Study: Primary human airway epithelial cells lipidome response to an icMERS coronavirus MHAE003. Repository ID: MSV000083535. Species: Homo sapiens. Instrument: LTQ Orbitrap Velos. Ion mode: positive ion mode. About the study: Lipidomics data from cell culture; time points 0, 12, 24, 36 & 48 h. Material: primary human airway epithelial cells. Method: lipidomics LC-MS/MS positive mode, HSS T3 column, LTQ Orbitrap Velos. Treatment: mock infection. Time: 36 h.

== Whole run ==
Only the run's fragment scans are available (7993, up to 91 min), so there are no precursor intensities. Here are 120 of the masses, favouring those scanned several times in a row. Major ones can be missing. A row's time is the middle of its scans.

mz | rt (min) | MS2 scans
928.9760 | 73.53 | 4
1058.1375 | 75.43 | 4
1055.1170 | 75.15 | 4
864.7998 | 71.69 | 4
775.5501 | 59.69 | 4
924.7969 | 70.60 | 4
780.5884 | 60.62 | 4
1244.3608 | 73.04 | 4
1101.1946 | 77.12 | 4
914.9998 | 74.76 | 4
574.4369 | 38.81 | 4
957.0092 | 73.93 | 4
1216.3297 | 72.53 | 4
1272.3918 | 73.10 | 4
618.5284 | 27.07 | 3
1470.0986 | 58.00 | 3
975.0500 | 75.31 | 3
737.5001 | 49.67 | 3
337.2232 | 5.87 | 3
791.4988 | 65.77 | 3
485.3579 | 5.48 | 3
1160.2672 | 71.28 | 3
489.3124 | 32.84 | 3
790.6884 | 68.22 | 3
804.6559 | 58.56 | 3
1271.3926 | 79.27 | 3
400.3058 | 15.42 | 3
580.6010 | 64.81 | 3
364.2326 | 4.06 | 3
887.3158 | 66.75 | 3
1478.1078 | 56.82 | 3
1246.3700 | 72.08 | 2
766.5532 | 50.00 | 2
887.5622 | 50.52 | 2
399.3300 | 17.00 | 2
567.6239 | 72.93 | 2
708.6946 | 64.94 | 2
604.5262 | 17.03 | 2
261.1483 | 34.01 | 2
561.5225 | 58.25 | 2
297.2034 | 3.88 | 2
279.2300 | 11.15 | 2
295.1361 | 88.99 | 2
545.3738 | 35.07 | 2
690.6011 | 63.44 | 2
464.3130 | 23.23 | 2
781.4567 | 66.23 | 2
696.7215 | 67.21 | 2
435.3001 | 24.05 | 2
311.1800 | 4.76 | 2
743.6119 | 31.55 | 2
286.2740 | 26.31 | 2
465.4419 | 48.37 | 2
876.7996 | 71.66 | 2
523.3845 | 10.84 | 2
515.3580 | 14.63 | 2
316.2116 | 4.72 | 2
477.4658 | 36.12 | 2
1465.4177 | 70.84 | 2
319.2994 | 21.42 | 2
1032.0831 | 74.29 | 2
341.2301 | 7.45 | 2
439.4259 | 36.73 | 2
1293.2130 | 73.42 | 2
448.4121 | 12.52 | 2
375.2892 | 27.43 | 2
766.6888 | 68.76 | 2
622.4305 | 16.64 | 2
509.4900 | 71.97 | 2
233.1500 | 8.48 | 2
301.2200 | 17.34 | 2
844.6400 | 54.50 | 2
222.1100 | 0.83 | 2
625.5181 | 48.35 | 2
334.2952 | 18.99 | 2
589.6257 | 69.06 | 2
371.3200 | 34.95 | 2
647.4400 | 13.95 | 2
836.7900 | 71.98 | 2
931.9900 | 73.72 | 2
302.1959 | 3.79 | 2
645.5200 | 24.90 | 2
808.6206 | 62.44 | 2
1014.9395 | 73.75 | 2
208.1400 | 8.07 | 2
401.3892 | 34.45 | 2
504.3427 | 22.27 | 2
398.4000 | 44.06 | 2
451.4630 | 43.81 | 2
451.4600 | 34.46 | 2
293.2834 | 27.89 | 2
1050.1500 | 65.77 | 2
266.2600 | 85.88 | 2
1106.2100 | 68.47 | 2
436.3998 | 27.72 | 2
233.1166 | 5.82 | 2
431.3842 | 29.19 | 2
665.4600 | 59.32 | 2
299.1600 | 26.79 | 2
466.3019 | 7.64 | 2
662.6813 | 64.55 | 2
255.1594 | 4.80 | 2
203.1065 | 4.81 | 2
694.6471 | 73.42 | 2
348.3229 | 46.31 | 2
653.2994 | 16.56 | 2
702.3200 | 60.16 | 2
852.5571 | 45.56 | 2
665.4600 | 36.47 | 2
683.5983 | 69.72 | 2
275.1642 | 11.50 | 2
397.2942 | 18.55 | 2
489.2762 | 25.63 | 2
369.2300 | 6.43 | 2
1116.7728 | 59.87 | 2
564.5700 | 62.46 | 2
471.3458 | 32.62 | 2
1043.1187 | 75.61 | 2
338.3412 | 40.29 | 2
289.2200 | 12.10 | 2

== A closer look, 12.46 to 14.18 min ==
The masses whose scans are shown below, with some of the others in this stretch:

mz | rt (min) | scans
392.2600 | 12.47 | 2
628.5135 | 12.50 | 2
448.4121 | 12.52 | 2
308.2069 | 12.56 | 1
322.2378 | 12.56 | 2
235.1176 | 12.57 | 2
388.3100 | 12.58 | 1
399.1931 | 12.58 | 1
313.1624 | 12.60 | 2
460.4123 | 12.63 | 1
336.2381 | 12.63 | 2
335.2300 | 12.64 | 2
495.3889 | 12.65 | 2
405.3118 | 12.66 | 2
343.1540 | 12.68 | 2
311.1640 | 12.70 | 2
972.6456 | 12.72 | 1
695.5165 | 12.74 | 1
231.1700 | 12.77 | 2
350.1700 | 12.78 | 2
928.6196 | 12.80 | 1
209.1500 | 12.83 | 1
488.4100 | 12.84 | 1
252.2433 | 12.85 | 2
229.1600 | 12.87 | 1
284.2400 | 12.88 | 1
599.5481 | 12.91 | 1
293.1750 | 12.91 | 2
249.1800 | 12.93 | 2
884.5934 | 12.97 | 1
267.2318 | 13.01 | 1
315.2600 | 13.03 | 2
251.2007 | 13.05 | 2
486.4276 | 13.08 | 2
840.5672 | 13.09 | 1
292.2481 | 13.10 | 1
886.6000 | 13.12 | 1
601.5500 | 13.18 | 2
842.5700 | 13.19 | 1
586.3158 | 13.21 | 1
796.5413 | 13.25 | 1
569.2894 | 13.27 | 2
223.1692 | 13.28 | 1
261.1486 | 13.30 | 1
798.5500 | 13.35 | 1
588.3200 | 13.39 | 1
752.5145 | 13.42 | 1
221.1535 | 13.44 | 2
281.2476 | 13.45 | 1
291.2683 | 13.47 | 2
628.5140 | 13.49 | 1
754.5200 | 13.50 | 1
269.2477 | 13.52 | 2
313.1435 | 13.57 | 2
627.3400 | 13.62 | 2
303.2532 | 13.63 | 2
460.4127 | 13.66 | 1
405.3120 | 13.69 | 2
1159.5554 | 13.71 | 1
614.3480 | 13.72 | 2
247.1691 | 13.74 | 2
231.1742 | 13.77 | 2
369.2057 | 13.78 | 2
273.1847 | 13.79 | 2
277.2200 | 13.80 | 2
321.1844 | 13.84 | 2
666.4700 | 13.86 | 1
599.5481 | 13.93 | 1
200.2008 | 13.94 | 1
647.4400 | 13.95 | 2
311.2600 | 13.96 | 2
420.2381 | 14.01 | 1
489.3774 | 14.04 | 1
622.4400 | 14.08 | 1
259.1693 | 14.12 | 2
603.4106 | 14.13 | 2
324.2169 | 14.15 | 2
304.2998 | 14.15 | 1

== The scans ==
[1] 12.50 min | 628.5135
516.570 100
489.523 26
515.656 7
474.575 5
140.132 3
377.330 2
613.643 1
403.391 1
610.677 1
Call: Reads as inorganic or metal-containing ion. This scan alone may not settle the call.

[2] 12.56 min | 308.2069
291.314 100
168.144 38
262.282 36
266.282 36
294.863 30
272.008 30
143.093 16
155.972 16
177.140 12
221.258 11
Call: Best ion formula, uncertain: C14H30NO6+. Another ion of the same compound would help confirm this. Some main peaks are unassigned, so the spectrum may be mixed.

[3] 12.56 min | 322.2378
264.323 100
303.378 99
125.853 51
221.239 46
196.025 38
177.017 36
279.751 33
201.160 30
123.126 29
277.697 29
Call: Best ion formula, uncertain: C19H32NO3+. This scan alone may not settle the call. Some main peaks are unassigned, so the spectrum may be mixed.

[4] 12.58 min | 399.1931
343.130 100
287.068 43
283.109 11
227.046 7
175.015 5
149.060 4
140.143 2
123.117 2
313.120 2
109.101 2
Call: Losses from the precursor: C4H8 to 343.130. Formula candidates: C22H27N2O5+ 0.09. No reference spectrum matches.

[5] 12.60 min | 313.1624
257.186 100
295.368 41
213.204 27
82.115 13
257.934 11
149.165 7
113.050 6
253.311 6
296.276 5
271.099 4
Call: Best ion formula, uncertain: C14H26NaO6+. This scan alone may not settle the call. Some main peaks are unassigned, so the spectrum may be mixed.

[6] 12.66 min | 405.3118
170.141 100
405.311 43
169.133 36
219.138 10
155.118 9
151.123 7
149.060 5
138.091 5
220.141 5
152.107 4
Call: By mass alone: 151.123 C9H15N2+. Formula candidates: C24H41N2O3+ 0.19. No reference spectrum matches.

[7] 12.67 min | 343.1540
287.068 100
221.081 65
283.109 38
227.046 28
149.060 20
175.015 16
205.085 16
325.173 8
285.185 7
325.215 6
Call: Reads as metal adduct ion.

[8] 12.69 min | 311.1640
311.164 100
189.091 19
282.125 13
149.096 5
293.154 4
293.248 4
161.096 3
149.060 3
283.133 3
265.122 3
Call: Fragments: 293.154 C20H21O2+, 283.133 C18H19O3+, 189.091 C12H13O2+, 161.096 C11H13O+, 149.096 C10H13O+, 149.060 C9H9O2+. Composition C20H23O3+; not identified further.

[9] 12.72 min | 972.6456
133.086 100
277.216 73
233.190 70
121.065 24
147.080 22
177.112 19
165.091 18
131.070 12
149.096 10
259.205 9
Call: Likely formula C48H90O18 ([M+NH4]+, ion C48H94NO18+).
Ranked candidates for C48H90O18 [M+NH4]+:
  CC(C)(C)CC(C)(C)c1ccc(OCCOCCOCCOCCOCCOCCOCCOCCOCCOCCOCCOCCOCCOCCOCCOCCOCCO)cc1 (0.20)
  CCCCCCCCc1ccc(OCCOCCOCCOCCOCCOCCOCCOCCOCCOCCOCCOCCOCCOCCOCCOCCOCCO)cc1 (0.18)
  not listed (0.62)

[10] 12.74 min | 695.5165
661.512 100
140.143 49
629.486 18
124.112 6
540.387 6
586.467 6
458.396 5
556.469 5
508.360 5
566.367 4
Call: By mass alone: 140.143 C9H18N+, 124.112 C8H14N+. No formula scored well. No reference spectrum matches.

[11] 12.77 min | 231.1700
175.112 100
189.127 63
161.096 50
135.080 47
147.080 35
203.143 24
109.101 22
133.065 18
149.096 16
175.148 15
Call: By mass alone: 109.101 C8H13+. No formula scored well. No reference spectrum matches.

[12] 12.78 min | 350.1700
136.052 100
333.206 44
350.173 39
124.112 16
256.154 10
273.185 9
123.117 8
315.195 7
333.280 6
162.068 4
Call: By mass alone: 124.112 C8H14N+, 123.117 C9H15+. No formula scored well. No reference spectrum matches.

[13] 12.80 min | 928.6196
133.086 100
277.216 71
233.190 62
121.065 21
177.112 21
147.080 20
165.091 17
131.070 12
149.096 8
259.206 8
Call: Likely formula C46H86O17 ([M+NH4]+, ion C46H90NO17+).
Ranked candidates for C46H86O17 [M+NH4]+:
  CC(C)(C)CC(C)(C)c1ccc(OCCOCCOCCOCCOCCOCCOCCOCCOCCOCCOCCOCCOCCOCCOCCOCCO)cc1 (0.27)
  CCCCCCCCc1ccc(OCCOCCOCCOCCOCCOCCOCCOCCOCCOCCOCCOCCOCCOCCOCCOCCO)cc1 (0.13)
  not listed (0.60)

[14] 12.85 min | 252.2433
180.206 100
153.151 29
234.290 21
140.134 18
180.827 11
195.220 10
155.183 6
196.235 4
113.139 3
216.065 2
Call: Composition C15H30N3+; not identified further. This scan alone may not settle the call. Some main peaks are unassigned, so the spectrum may be mixed.

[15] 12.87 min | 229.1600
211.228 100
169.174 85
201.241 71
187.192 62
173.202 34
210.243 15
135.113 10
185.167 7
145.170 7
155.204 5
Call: Best ion formula, uncertain: C16H21O+. This scan alone may not settle the call. Some main peaks are unassigned, so the spectrum may be mixed.

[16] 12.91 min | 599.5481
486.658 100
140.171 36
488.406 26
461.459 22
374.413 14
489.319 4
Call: Reads as inorganic or metal-containing ion. This scan alone may not settle the call.

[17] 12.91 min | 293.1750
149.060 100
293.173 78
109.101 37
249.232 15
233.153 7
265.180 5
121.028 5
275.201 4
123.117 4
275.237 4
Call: Composition C17H25O4+; not identified further.

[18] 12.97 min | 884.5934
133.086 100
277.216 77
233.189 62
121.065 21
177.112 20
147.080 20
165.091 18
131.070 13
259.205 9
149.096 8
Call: Peaks explained: 277.216 C18H29O2+, 233.189 C16H25O+, 133.086 C6H13O3+, 121.065 C8H9O+. Likely formula C44H82O16 ([M+NH4]+, ion C44H86NO16+).
Ranked candidates for C44H82O16 [M+NH4]+:
  CC(C)(C)CC(C)(C)c1ccc(OCCOCCOCCOCCOCCOCCOCCOCCOCCOCCOCCOCCOCCOCCOCCO)cc1 (0.42)
  CCCCCCCCc1ccc(OCCOCCOCCOCCOCCOCCOCCOCCOCCOCCOCCOCCOCCOCCOCCO)cc1 (0.12)
  not listed (0.46)

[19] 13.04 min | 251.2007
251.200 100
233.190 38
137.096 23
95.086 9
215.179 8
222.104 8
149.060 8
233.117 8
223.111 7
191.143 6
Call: Composition C16H27O2+; not identified further.

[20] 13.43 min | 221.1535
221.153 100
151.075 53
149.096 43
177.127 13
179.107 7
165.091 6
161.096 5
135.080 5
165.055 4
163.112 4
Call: Composition C14H21O2+; not identified further.

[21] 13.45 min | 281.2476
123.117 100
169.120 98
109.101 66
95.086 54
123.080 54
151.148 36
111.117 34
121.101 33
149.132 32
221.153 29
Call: Peaks explained: 123.117 C9H15+, 109.101 C8H13+. Composition C18H33O2+; not identified further.

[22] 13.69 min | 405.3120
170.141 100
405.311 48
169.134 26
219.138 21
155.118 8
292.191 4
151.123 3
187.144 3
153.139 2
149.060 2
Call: Best ion formula, uncertain: C24H41N2O3+. This scan alone may not settle the call.

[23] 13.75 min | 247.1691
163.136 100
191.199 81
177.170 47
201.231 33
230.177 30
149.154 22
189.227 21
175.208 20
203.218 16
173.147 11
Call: Composition C16H23O2+; not identified further. This scan alone may not settle the call. Some main peaks are unassigned, so the spectrum may be mixed.

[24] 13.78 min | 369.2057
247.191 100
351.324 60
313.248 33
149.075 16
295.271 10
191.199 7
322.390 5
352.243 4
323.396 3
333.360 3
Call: Composition C23H29O4+; not identified further. This scan alone may not settle the call. Some main peaks are unassigned, so the spectrum may be mixed.

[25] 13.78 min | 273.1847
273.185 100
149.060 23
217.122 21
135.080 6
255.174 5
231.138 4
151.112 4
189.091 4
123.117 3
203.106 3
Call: Fragments: 255.174 C18H23O+, 217.122 C14H17O2+, 149.060 C9H9O2+, 135.080 C9H11O+. Composition C18H25O2+; not identified further.

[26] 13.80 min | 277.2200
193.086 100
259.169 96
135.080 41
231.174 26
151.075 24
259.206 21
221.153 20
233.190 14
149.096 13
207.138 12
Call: No formula scored well. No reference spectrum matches.

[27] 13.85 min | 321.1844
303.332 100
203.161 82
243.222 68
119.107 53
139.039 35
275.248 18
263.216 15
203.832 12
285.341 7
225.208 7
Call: Composition C22H25O2+; not identified further. This scan alone may not settle the call. Some main peaks are unassigned, so the spectrum may be mixed.

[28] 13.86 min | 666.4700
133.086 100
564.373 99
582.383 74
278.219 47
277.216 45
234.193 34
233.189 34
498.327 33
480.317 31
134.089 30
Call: Best ion formula, uncertain: C34H66NO11+. What was isolated is the M+2 isotope of that ion.

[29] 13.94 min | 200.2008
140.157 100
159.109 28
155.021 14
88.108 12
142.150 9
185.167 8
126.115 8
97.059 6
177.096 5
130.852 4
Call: Best ion formula, uncertain: C12H26NO+.

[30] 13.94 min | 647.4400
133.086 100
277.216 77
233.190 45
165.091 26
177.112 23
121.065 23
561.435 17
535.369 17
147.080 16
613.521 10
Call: Likely formula C34H62O11 ([M+H]+, ion C34H63O11+).
Ranked candidates for C34H62O11 [M+H]+:
  Oxtoxynol-10, CC(C)(C)CC(C)(C)c1ccc(OCCOCCOCCOCCOCCOCCOCCOCCOCCOCCO)cc1 (0.45)
  CCCCCCCCc1ccc(OCCOCCOCCOCCOCCOCCOCCOCCOCCOCCO)cc1 (0.10)
  CC(C)(C)CC(C)(C)c1ccccc1OCCOCCOCCOCCOCCOCCOCCOCCOCCOCCO (0.04)
  not listed (0.41)

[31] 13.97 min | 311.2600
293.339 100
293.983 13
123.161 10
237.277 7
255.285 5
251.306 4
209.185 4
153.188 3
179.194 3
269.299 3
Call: Best ion formula, uncertain: C19H35O3+. This scan alone may not settle the call. Some main peaks are unassigned, so the spectrum may be mixed.

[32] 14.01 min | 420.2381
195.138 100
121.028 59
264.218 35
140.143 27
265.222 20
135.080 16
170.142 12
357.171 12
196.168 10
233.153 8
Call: By mass alone: 140.143 C9H18N+. No formula scored well. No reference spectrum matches.

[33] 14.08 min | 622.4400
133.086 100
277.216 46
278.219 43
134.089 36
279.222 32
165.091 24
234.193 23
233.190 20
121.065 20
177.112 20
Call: Likely formula C32H58O10 ([M+NH4]+, ion C32H62NO10+). What was isolated is the M+2 isotope of that ion.

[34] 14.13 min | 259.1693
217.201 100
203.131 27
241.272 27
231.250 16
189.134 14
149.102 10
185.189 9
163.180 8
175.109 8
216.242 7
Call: Composition C17H23O2+; not identified further. This scan alone may not settle the call. Some main peaks are unassigned, so the spectrum may be mixed.

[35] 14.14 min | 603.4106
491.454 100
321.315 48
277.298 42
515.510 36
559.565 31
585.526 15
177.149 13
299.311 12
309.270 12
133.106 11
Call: Best ion formula, uncertain: C32H59O10+. This scan alone may not settle the call. Some main peaks are unassigned, so the spectrum may be mixed.

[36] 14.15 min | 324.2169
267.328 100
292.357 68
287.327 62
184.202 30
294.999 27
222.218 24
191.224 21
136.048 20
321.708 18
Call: Best ion formula, uncertain: C18H30NO4+.

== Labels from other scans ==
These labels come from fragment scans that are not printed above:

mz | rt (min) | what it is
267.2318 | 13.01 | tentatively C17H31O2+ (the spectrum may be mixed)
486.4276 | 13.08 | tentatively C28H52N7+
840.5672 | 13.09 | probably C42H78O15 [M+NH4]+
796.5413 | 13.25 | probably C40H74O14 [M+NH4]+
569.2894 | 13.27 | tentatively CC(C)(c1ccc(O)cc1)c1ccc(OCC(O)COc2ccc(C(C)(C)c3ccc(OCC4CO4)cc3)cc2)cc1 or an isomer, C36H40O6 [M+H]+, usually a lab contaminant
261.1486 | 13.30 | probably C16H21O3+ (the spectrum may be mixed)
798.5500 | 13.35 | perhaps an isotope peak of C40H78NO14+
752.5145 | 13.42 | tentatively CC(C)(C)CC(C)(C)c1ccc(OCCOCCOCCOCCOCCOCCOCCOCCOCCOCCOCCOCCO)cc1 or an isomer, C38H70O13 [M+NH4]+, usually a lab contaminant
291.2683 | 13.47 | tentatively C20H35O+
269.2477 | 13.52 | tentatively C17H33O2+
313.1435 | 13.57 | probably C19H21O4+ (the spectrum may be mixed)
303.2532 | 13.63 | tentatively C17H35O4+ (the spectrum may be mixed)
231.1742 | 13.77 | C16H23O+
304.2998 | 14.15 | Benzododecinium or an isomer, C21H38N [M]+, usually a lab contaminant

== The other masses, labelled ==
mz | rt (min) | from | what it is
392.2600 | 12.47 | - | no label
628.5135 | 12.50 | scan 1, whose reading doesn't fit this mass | no label
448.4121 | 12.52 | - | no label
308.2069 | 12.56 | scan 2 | tentatively C14H30NO6+ (the spectrum may be mixed)
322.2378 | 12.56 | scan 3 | tentatively C19H32NO3+ (the spectrum may be mixed)
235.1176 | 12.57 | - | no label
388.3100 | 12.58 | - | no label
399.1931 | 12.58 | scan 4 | no label
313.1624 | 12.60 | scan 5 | tentatively C14H26NaO6+ (the spectrum may be mixed)
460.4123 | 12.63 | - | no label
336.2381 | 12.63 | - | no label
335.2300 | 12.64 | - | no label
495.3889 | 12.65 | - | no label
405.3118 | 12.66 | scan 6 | no label
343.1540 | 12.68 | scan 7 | probably a metal adduct ion
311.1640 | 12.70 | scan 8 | C20H23O3+
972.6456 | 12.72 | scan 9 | probably C48H90O18 [M+NH4]+
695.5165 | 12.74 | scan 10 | no label
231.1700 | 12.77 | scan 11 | no label
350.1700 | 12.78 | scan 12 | no label
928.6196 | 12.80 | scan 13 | probably C46H86O17 [M+NH4]+
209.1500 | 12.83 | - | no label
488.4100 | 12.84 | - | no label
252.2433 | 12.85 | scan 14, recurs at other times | probably C15H30N3+ (the spectrum may be mixed) (perhaps background, or a peak's tail)
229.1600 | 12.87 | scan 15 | tentatively C16H21O+ (the spectrum may be mixed)
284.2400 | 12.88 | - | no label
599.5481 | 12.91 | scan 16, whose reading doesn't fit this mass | no label
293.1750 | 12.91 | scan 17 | C17H25O4+
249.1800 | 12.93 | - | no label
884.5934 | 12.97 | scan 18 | probably C44H82O16 [M+NH4]+
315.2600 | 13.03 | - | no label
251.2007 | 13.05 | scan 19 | C16H27O2+
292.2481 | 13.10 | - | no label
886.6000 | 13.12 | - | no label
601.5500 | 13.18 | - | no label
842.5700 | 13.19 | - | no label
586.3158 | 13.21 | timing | probably [M+NH4]+ of the molecule that gives 569.2894 (C36H40O6), usually a lab contaminant
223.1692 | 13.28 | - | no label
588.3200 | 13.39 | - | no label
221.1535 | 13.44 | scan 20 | C14H21O2+
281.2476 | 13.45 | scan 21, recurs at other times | C18H33O2+ (perhaps background, or a peak's tail)
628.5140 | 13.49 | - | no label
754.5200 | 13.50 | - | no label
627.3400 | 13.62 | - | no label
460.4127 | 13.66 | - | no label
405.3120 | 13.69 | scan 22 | tentatively C24H41N2O3+
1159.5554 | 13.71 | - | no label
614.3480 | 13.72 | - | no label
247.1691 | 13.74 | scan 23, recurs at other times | probably C16H23O2+ (the spectrum may be mixed) (perhaps background, or a peak's tail)
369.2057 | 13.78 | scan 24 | probably C23H29O4+ (the spectrum may be mixed)
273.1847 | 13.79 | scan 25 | C18H25O2+
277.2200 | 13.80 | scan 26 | no label
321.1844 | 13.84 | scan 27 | probably C22H25O2+ (the spectrum may be mixed)
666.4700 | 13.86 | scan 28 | perhaps an isotope peak of C34H66NO11+
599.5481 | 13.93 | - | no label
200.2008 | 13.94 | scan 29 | tentatively C12H26NO+
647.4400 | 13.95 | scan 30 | probably C34H62O11 [M+H]+
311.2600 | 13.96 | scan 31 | tentatively C19H35O3+ (the spectrum may be mixed)
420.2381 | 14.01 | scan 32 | no label
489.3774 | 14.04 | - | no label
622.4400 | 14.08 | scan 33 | perhaps an isotope peak of C32H62NO10+
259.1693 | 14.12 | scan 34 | probably C17H23O2+ (the spectrum may be mixed)
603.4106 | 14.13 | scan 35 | tentatively C32H59O10+ (the spectrum may be mixed)
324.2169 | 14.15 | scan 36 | tentatively C18H30NO4+

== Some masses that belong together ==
- At 13.27 min, 2 masses probably come from one molecule, tentatively CC(C)(c1ccc(O)cc1)c1ccc(OCC(O)COc2ccc(C(C)(C)c3ccc(OCC4CO4)cc3)cc2)cc1 or an isomer (C36H40O6), usually a lab contaminant: 569.2894 [M+H]+ and 586.3158 [M+NH4]+.